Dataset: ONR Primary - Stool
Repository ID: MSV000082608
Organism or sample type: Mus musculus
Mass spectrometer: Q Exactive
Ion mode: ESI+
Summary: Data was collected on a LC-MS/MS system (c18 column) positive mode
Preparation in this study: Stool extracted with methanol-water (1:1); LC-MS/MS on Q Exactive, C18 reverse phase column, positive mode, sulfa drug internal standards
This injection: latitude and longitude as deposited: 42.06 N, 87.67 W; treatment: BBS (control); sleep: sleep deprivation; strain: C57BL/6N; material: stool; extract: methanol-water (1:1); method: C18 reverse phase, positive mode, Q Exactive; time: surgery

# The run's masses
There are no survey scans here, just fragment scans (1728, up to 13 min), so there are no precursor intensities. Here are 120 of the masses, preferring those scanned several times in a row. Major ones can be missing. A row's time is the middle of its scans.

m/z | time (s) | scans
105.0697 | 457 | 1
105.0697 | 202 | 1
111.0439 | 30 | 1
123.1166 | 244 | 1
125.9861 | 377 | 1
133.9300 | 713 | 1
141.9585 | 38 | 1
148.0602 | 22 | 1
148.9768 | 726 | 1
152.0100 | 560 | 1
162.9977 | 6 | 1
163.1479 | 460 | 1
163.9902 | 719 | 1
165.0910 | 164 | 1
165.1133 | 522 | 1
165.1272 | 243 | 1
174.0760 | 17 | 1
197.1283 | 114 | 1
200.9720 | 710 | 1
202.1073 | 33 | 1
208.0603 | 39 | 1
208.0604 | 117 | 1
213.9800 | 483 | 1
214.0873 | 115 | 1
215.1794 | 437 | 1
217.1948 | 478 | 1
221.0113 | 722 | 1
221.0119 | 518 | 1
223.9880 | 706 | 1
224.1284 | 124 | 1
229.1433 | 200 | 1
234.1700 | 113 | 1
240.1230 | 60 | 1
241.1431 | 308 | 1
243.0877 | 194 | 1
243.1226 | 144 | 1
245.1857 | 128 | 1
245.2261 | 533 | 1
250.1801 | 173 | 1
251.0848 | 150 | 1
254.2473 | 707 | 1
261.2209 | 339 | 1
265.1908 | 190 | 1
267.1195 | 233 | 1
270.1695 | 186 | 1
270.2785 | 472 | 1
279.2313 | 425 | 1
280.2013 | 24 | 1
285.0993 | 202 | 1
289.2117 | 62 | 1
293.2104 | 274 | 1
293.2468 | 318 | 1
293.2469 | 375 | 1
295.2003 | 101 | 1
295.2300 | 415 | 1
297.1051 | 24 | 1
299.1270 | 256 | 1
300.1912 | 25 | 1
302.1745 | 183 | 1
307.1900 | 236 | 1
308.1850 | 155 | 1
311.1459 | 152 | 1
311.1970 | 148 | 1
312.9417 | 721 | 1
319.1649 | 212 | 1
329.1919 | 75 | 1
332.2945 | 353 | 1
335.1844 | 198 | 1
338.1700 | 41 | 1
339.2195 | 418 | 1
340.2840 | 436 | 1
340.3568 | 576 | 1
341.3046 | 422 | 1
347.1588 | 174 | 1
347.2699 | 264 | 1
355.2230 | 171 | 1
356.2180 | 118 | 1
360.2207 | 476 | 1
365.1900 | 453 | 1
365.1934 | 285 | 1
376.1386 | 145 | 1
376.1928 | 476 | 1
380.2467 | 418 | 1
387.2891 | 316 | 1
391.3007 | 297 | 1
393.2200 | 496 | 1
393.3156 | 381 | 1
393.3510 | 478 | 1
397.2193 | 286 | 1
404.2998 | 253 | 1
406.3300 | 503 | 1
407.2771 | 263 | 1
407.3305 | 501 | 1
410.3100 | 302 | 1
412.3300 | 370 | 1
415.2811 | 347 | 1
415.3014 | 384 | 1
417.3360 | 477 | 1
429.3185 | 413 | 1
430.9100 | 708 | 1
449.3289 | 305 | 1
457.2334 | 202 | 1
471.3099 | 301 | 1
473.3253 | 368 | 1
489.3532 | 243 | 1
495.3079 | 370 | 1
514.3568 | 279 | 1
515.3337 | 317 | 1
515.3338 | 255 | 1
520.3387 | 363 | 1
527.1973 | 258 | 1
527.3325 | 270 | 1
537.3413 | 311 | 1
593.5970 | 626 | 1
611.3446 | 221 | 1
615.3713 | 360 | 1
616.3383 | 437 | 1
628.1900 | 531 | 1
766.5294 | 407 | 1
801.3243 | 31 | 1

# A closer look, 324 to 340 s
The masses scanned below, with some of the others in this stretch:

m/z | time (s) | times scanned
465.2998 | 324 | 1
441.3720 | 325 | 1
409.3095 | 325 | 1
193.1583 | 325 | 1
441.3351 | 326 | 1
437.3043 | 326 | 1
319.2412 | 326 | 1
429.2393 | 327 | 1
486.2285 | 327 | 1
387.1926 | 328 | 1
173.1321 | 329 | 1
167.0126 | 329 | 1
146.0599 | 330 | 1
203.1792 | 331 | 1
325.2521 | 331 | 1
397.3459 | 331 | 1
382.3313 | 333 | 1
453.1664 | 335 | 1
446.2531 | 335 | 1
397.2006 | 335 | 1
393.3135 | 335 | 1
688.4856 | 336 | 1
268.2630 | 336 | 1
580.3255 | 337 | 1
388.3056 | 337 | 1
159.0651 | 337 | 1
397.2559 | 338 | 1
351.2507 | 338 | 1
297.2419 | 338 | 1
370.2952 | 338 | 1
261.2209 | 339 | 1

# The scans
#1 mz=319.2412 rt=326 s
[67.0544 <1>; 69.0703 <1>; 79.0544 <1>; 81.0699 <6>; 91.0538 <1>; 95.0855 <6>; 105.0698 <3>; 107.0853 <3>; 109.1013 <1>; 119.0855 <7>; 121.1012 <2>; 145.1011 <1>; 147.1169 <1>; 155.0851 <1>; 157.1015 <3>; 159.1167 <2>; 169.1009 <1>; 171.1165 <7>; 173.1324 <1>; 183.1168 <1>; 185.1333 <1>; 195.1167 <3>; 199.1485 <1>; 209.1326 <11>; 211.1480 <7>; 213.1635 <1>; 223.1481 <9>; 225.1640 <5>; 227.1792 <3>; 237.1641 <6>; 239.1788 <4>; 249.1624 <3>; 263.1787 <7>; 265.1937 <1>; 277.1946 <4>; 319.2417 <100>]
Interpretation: Ion formula C24H31+; adduct and structure open.
Fragment ions:
  67.0544 C5H7+
  69.0703 C5H9+
  79.0544 C6H7+
  81.0699 C6H9+
  91.0538 C7H7+
  95.0855 C7H11+
  105.0698 C8H9+
  107.0853 C8H11+
  109.1013 C8H13+
  119.0855 C9H11+
  121.1012 C9H13+ loss of C15H18
  145.1011 C11H13+ loss of C13H18
  147.1169 C11H15+ loss of C13H16
  155.0851 C12H11+ loss of C12H20
  157.1015 C12H13+ loss of C12H18
  159.1167 C12H15+ loss of C12H16
  169.1009 C13H13+ loss of C11H18
  171.1165 C13H15+ loss of C11H16
  173.1324 C13H17+ loss of C11H14
  183.1168 C14H15+ loss of C10H16
  185.1333 C14H17+ loss of C10H14
  195.1167 C15H15+ loss of C9H16
  199.1485 C15H19+ loss of C9H12
  209.1326 C16H17+ loss of C8H14
  211.1480 C16H19+ loss of C8H12
  213.1635 C16H21+ loss of C8H10
  223.1481 C17H19+ loss of C7H12
  225.1640 C17H21+ loss of C7H10
  227.1792 C17H23+ loss of C7H8
  237.1641 C18H21+ loss of C6H10
  239.1788 C18H23+ loss of C6H8
  263.1787 C20H23+ loss of C4H8
  277.1946 C21H25+ loss of C3H6
  319.2417 C24H31+ precursor

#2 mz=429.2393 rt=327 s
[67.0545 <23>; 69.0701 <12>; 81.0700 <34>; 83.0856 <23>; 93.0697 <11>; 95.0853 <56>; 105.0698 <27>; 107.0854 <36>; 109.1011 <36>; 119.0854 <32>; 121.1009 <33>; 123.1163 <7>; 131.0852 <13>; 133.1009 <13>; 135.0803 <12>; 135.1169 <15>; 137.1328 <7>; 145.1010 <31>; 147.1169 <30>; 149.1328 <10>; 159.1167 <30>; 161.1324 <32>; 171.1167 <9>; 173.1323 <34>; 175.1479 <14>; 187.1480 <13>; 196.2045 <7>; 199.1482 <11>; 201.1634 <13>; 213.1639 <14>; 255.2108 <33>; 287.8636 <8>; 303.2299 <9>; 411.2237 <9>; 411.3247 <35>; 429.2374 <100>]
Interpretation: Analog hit: 3Beta-Hydroxy-23,24-Bisnorchol-5-Enic Acid | CC(C(=O)O)C1CCC2C3CC=C4CC(O)CCC4(C)C3CCC12C | [M+K]+ | delta +44.0262 | +C2H4O. Ion C24H38KO4+, neutral C24H38O4. The link is tentative.
Fragment ions:
  67.0545 C5H7+
  69.0701 C5H9+
  81.0700 C6H9+
  83.0856 C6H11+
  93.0697 C7H9+
  95.0853 C7H11+
  105.0698 C8H9+
  107.0854 C8H11+
  109.1011 C8H13+
  119.0854 C9H11+
  121.1009 C9H13+
  123.1163 C9H15+
  131.0852 C10H11+
  133.1009 C10H13+
  135.0803 C9H11O+
  135.1169 C10H15+
  145.1010 C11H13+
  147.1169 C11H15+
  149.1328 C11H17+
  159.1167 C12H15+
  161.1324 C12H17+
  171.1167 C13H15+
  173.1323 C13H17+
  175.1479 C13H19+
  187.1480 C14H19+
  199.1482 C15H19+
  201.1634 C15H21+
  213.1639 C16H21+
  255.2108 C19H27+ loss of C5H11KO4
  429.2374 C24H38KO4+ precursor

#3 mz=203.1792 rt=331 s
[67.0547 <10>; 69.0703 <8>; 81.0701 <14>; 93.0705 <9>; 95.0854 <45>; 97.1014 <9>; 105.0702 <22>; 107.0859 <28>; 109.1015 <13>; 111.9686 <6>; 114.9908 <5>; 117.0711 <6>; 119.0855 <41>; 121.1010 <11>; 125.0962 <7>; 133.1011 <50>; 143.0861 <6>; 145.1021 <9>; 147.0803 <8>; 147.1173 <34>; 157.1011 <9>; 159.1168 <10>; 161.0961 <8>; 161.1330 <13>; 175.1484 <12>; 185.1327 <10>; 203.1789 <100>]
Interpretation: Ion formula C15H23+; adduct and structure open.
Fragment ions:
  67.0547 C5H7+ loss of C10H16
  69.0703 C5H9+ loss of C10H14
  81.0701 C6H9+ loss of C9H14
  93.0705 C7H9+ loss of C8H14
  95.0854 C7H11+ loss of C8H12
  97.1014 C7H13+ loss of C8H10
  105.0702 C8H9+ loss of C7H14
  107.0859 C8H11+ loss of C7H12
  109.1015 C8H13+ loss of C7H10
  119.0855 C9H11+ loss of C6H12
  121.1010 C9H13+ loss of C6H10
  133.1011 C10H13+ loss of C5H10
  145.1021 C11H13+ loss of C4H10
  147.1173 C11H15+ loss of C4H8
  159.1168 C12H15+ loss of C3H8
  161.1330 C12H17+ loss of C3H6
  175.1484 C13H19+ loss of C2H4
  203.1789 C15H23+ precursor

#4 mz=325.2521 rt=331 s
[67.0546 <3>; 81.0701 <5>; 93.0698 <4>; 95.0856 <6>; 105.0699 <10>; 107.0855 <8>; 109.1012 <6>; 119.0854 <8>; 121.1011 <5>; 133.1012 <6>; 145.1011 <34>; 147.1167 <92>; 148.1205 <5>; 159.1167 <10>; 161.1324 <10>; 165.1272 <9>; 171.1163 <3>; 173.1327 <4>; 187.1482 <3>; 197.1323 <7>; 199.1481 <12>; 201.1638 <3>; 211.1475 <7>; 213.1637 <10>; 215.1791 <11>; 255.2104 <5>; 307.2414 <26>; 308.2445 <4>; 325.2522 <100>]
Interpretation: Ion formula C23H33O+; adduct and structure open.
Fragment ions:
  81.0701 C6H9+
  93.0698 C7H9+
  95.0856 C7H11+
  105.0699 C8H9+
  107.0855 C8H11+
  109.1012 C8H13+
  119.0854 C9H11+
  121.1011 C9H13+
  133.1012 C10H13+ loss of C13H20O
  145.1011 C11H13+ loss of C12H20O
  147.1167 C11H15+ loss of C12H18O
  159.1167 C12H15+ loss of C11H18O
  161.1324 C12H17+ loss of C11H16O
  165.1272 C11H17O+ loss of C12H16
  173.1327 C13H17+ loss of C10H16O
  197.1323 C15H17+ loss of C8H16O
  199.1481 C15H19+ loss of C8H14O
  211.1475 C16H19+ loss of C7H14O
  213.1637 C16H21+ loss of C7H12O
  215.1791 C16H23+ loss of C7H10O
  255.2104 C19H27+ loss of C4H6O
  307.2414 C23H31+ loss of H2O
  325.2522 C23H33O+ precursor

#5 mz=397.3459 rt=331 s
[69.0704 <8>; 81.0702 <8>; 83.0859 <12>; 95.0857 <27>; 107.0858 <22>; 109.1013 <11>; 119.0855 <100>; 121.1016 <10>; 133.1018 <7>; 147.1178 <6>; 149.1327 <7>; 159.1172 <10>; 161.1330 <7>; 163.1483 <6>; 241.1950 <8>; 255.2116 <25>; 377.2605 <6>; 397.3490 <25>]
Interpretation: Ion formula C28H45O+; adduct and structure open. Class: Steroids and steroid derivatives.
Fragment ions:
  69.0704 C5H9+
  81.0702 C6H9+
  83.0859 C6H11+
  95.0857 C7H11+
  107.0858 C8H11+
  109.1013 C8H13+
  119.0855 C9H11+
  121.1016 C9H13+
  133.1018 C10H13+
  149.1327 C11H17+
  159.1172 C12H15+
  161.1330 C12H17+
  163.1483 C12H19+
  241.1950 C18H25+ loss of C10H20O
  255.2116 C19H27+ loss of C9H18O
  397.3490 C28H45O+ precursor

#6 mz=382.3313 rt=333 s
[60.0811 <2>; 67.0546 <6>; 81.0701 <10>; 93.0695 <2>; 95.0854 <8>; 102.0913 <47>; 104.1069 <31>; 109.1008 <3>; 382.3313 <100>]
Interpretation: Ion formula C23H44NO3+; adduct and structure open. Class: Fatty Acyls.
Fragment ions:
  67.0546 C5H7+
  81.0701 C6H9+
  95.0854 C7H11+
  102.0913 C5H12NO+
  104.1069 C5H14NO+
  109.1008 C8H13+
  382.3313 C23H44NO3+ precursor

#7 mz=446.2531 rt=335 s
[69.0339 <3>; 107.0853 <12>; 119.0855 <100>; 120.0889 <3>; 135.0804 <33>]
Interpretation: Likely formula C25H32O6 ([M+NH4]+, ion C25H36NO6+).
Fragment ions:
  107.0853 C8H11+
  119.0855 C9H11+
  135.0804 C9H11O+
Possible structures for C25H32O6 [M+NH4]+ (probability):
  13% Cc1ccc(C2OC(C(O)CO)C3OC(c4ccc(C)c(C)c4)OC(C)C3O2)cc1C
  9% Cc1ccc(C2OC3COC(c4ccc(C(C)C)cc4)OC3C(C(O)CO)O2)cc1C
  5% Cc1ccc(C2OCC3OC(c4ccc(C(C)C)cc4)OC(C(O)CO)C3O2)cc1C
  73% other

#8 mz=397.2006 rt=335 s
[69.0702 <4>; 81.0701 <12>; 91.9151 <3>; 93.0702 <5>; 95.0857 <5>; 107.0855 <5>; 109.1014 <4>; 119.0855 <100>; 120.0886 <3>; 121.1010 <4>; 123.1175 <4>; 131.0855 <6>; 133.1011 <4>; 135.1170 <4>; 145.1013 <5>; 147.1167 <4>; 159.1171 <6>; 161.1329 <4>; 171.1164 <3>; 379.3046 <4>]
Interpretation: Ion formula C24H29O5+; adduct and structure open.
Fragment ions:
  69.0702 C5H9+
  81.0701 C6H9+
  93.0702 C7H9+
  95.0857 C7H11+
  107.0855 C8H11+
  119.0855 C9H11+
  121.1010 C9H13+
  131.0855 C10H11+
  145.1013 C11H13+
  147.1167 C11H15+
  159.1171 C12H15+
  161.1329 C12H17+

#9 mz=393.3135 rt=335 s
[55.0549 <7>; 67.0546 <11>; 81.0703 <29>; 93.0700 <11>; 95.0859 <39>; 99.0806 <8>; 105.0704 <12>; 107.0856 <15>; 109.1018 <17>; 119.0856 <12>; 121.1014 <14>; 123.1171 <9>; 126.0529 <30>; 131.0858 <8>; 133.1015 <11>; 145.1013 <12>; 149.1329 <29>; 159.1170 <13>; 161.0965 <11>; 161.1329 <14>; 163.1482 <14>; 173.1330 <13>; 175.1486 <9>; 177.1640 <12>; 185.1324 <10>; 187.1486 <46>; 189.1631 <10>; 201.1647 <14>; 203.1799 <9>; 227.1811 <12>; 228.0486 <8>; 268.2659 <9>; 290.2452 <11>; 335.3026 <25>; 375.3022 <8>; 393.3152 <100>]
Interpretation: Ion formula C28H41O+; adduct and structure open.
Fragment ions:
  55.0549 C4H7+
  67.0546 C5H7+
  81.0703 C6H9+
  93.0700 C7H9+
  95.0859 C7H11+
  99.0806 C6H11O+
  105.0704 C8H9+
  107.0856 C8H11+
  109.1018 C8H13+
  119.0856 C9H11+
  121.1014 C9H13+
  123.1171 C9H15+
  131.0858 C10H11+
  133.1015 C10H13+
  145.1013 C11H13+
  149.1329 C11H17+
  159.1170 C12H15+
  161.0965 C11H13O+
  161.1329 C12H17+
  163.1482 C12H19+
  173.1330 C13H17+
  175.1486 C13H19+
  177.1640 C13H21+
  185.1324 C14H17+
  187.1486 C14H19+
  189.1631 C14H21+
  203.1799 C15H23+ loss of C13H18O
  393.3152 C28H41O+ precursor

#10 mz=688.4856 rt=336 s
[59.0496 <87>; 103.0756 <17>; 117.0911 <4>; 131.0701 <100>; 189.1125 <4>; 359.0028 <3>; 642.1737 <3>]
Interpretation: Likely formula C33H66O13 ([M+NH4]+, ion C33H70NO13+). Class: Organooxygen compounds.
Fragment ions:
  59.0496 C3H7O+
  103.0756 C5H11O2+
  131.0701 C6H11O3+
Possible structures for C33H66O13 [M+NH4]+ (probability):
  10% CC(O)COC(C)COC(C)COC(C)COC(C)COC(C)COC(C)COC(C)COC(C)COC(C)COC(C)C(=O)O (in silico)
  8% CC(O)COC(C)COC(C)COC(C)COC(C)COC(C)COC(C)COC(C)COC(C)COC(C)COCCC(=O)O
  82% other

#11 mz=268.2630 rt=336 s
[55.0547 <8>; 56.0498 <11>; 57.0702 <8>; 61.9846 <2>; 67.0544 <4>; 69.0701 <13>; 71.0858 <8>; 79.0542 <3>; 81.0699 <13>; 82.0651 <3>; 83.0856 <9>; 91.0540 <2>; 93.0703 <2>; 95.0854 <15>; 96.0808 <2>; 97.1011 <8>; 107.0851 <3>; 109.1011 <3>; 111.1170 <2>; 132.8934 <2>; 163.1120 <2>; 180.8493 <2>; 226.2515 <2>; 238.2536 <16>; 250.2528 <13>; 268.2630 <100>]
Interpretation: Ion formula C17H34NO+; adduct and structure open.
Fragment ions:
  55.0547 C4H7+
  56.0498 C3H6N+
  57.0702 C4H9+
  67.0544 C5H7+
  69.0701 C5H9+ loss of C12H25NO
  71.0858 C5H11+ loss of C12H23NO
  79.0542 C6H7+
  81.0699 C6H9+ loss of C11H25NO
  82.0651 C5H8N+ loss of C12H26O
  83.0856 C6H11+ loss of C11H23NO
  91.0540 C7H7+
  93.0703 C7H9+
  95.0854 C7H11+ loss of C10H23NO
  96.0808 C6H10N+ loss of C11H24O
  97.1011 C7H13+ loss of C10H21NO
  107.0851 C8H11+
  109.1011 C8H13+ loss of C9H21NO
  111.1170 C8H15+ loss of C9H19NO
  238.2536 C16H32N+ loss of CH2O
  250.2528 C17H32N+ loss of H2O
  268.2630 C17H34NO+ precursor

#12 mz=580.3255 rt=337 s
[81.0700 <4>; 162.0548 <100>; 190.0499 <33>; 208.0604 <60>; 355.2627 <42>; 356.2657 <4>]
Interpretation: Ranked ion formulas (unconfirmed): C34H46NO7+ 0.67. If C34H46NO7+: assigned product ions: 355.2627 C24H35O2+, 208.0604 C10H10NO4+, 190.0499 C10H8NO3+, 162.0548 C9H8NO2+, 81.0700 C6H9+.

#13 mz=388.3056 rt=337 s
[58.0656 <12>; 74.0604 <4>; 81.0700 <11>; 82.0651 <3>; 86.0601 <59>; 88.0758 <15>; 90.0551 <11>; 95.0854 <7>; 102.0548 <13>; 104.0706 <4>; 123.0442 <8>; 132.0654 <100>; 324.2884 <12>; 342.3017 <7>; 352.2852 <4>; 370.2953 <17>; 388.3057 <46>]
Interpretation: Likely formula C21H41NO5 ([M+H]+, ion C21H42NO5+).
Fragment ions:
  58.0656 C3H8N+
  74.0604 C3H8NO+
  81.0700 C6H9+
  86.0601 C4H8NO+
  88.0758 C4H10NO+
  90.0551 C3H8NO2+
  95.0854 C7H11+
  102.0548 C4H8NO2+
  104.0706 C4H10NO2+
  123.0442 C7H7O2+
  132.0654 C5H10NO3+
  324.2884 C20H38NO2+ loss of CH2O2 + H2O
  370.2953 C21H40NO4+ loss of H2O
  388.3057 C21H42NO5+ precursor

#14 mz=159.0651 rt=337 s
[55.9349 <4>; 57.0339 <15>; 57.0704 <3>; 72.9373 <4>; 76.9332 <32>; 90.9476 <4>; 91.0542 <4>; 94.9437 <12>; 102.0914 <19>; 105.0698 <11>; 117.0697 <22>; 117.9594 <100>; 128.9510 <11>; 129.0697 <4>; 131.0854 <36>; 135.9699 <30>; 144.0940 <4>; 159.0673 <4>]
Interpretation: Reads as inorganic or metal-containing ion. A better scan would help confirm this.

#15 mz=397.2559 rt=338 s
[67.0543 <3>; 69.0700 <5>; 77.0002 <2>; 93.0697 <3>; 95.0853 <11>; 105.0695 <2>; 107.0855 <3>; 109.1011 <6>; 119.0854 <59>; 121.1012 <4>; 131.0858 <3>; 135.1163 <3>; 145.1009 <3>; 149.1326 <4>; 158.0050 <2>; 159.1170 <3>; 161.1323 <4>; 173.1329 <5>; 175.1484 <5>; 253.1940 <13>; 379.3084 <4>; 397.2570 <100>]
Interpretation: Ion formula probably C22H37O6+. A better scan would help confirm this.
Fragment ions:
  67.0543 C5H7+
  69.0700 C5H9+
  93.0697 C7H9+
  95.0853 C7H11+
  105.0695 C8H9+
  107.0855 C8H11+
  109.1011 C8H13+
  119.0854 C9H11+
  121.1012 C9H13+
  131.0858 C10H11+
  135.1163 C10H15+
  145.1009 C11H13+
  149.1326 C11H17+
  159.1170 C12H15+
  161.1323 C12H17+
  173.1329 C13H17+
  175.1484 C13H19+
  253.1940 C19H25+
  397.2570 C22H37O6+ precursor

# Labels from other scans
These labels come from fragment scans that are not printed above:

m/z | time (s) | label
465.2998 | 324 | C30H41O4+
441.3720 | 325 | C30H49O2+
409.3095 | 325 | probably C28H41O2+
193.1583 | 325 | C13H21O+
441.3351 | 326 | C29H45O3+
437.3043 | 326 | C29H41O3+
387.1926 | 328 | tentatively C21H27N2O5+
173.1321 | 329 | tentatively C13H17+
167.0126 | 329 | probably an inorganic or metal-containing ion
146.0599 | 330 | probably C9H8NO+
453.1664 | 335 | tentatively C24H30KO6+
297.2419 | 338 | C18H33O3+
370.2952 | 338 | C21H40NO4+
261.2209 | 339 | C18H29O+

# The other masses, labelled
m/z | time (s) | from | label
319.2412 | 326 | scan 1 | C24H31+
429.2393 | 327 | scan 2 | probably C24H38O4 [M+K]+
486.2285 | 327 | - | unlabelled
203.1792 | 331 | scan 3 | C15H23+
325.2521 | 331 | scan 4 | C23H33O+
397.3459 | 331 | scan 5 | C28H45O+
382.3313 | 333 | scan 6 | C23H44NO3+
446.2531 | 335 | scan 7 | probably C25H32O6 [M+NH4]+
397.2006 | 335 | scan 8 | C24H29O5+
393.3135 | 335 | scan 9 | C28H41O+
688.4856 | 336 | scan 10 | probably C33H66O13 [M+NH4]+
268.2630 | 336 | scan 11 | C17H34NO+
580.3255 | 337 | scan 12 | unlabelled
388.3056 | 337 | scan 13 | probably C21H41NO5 [M+H]+
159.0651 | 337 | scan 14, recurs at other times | probably an inorganic or metal-containing ion (perhaps background, or a peak's tail)
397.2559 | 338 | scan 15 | tentatively C22H37O6+
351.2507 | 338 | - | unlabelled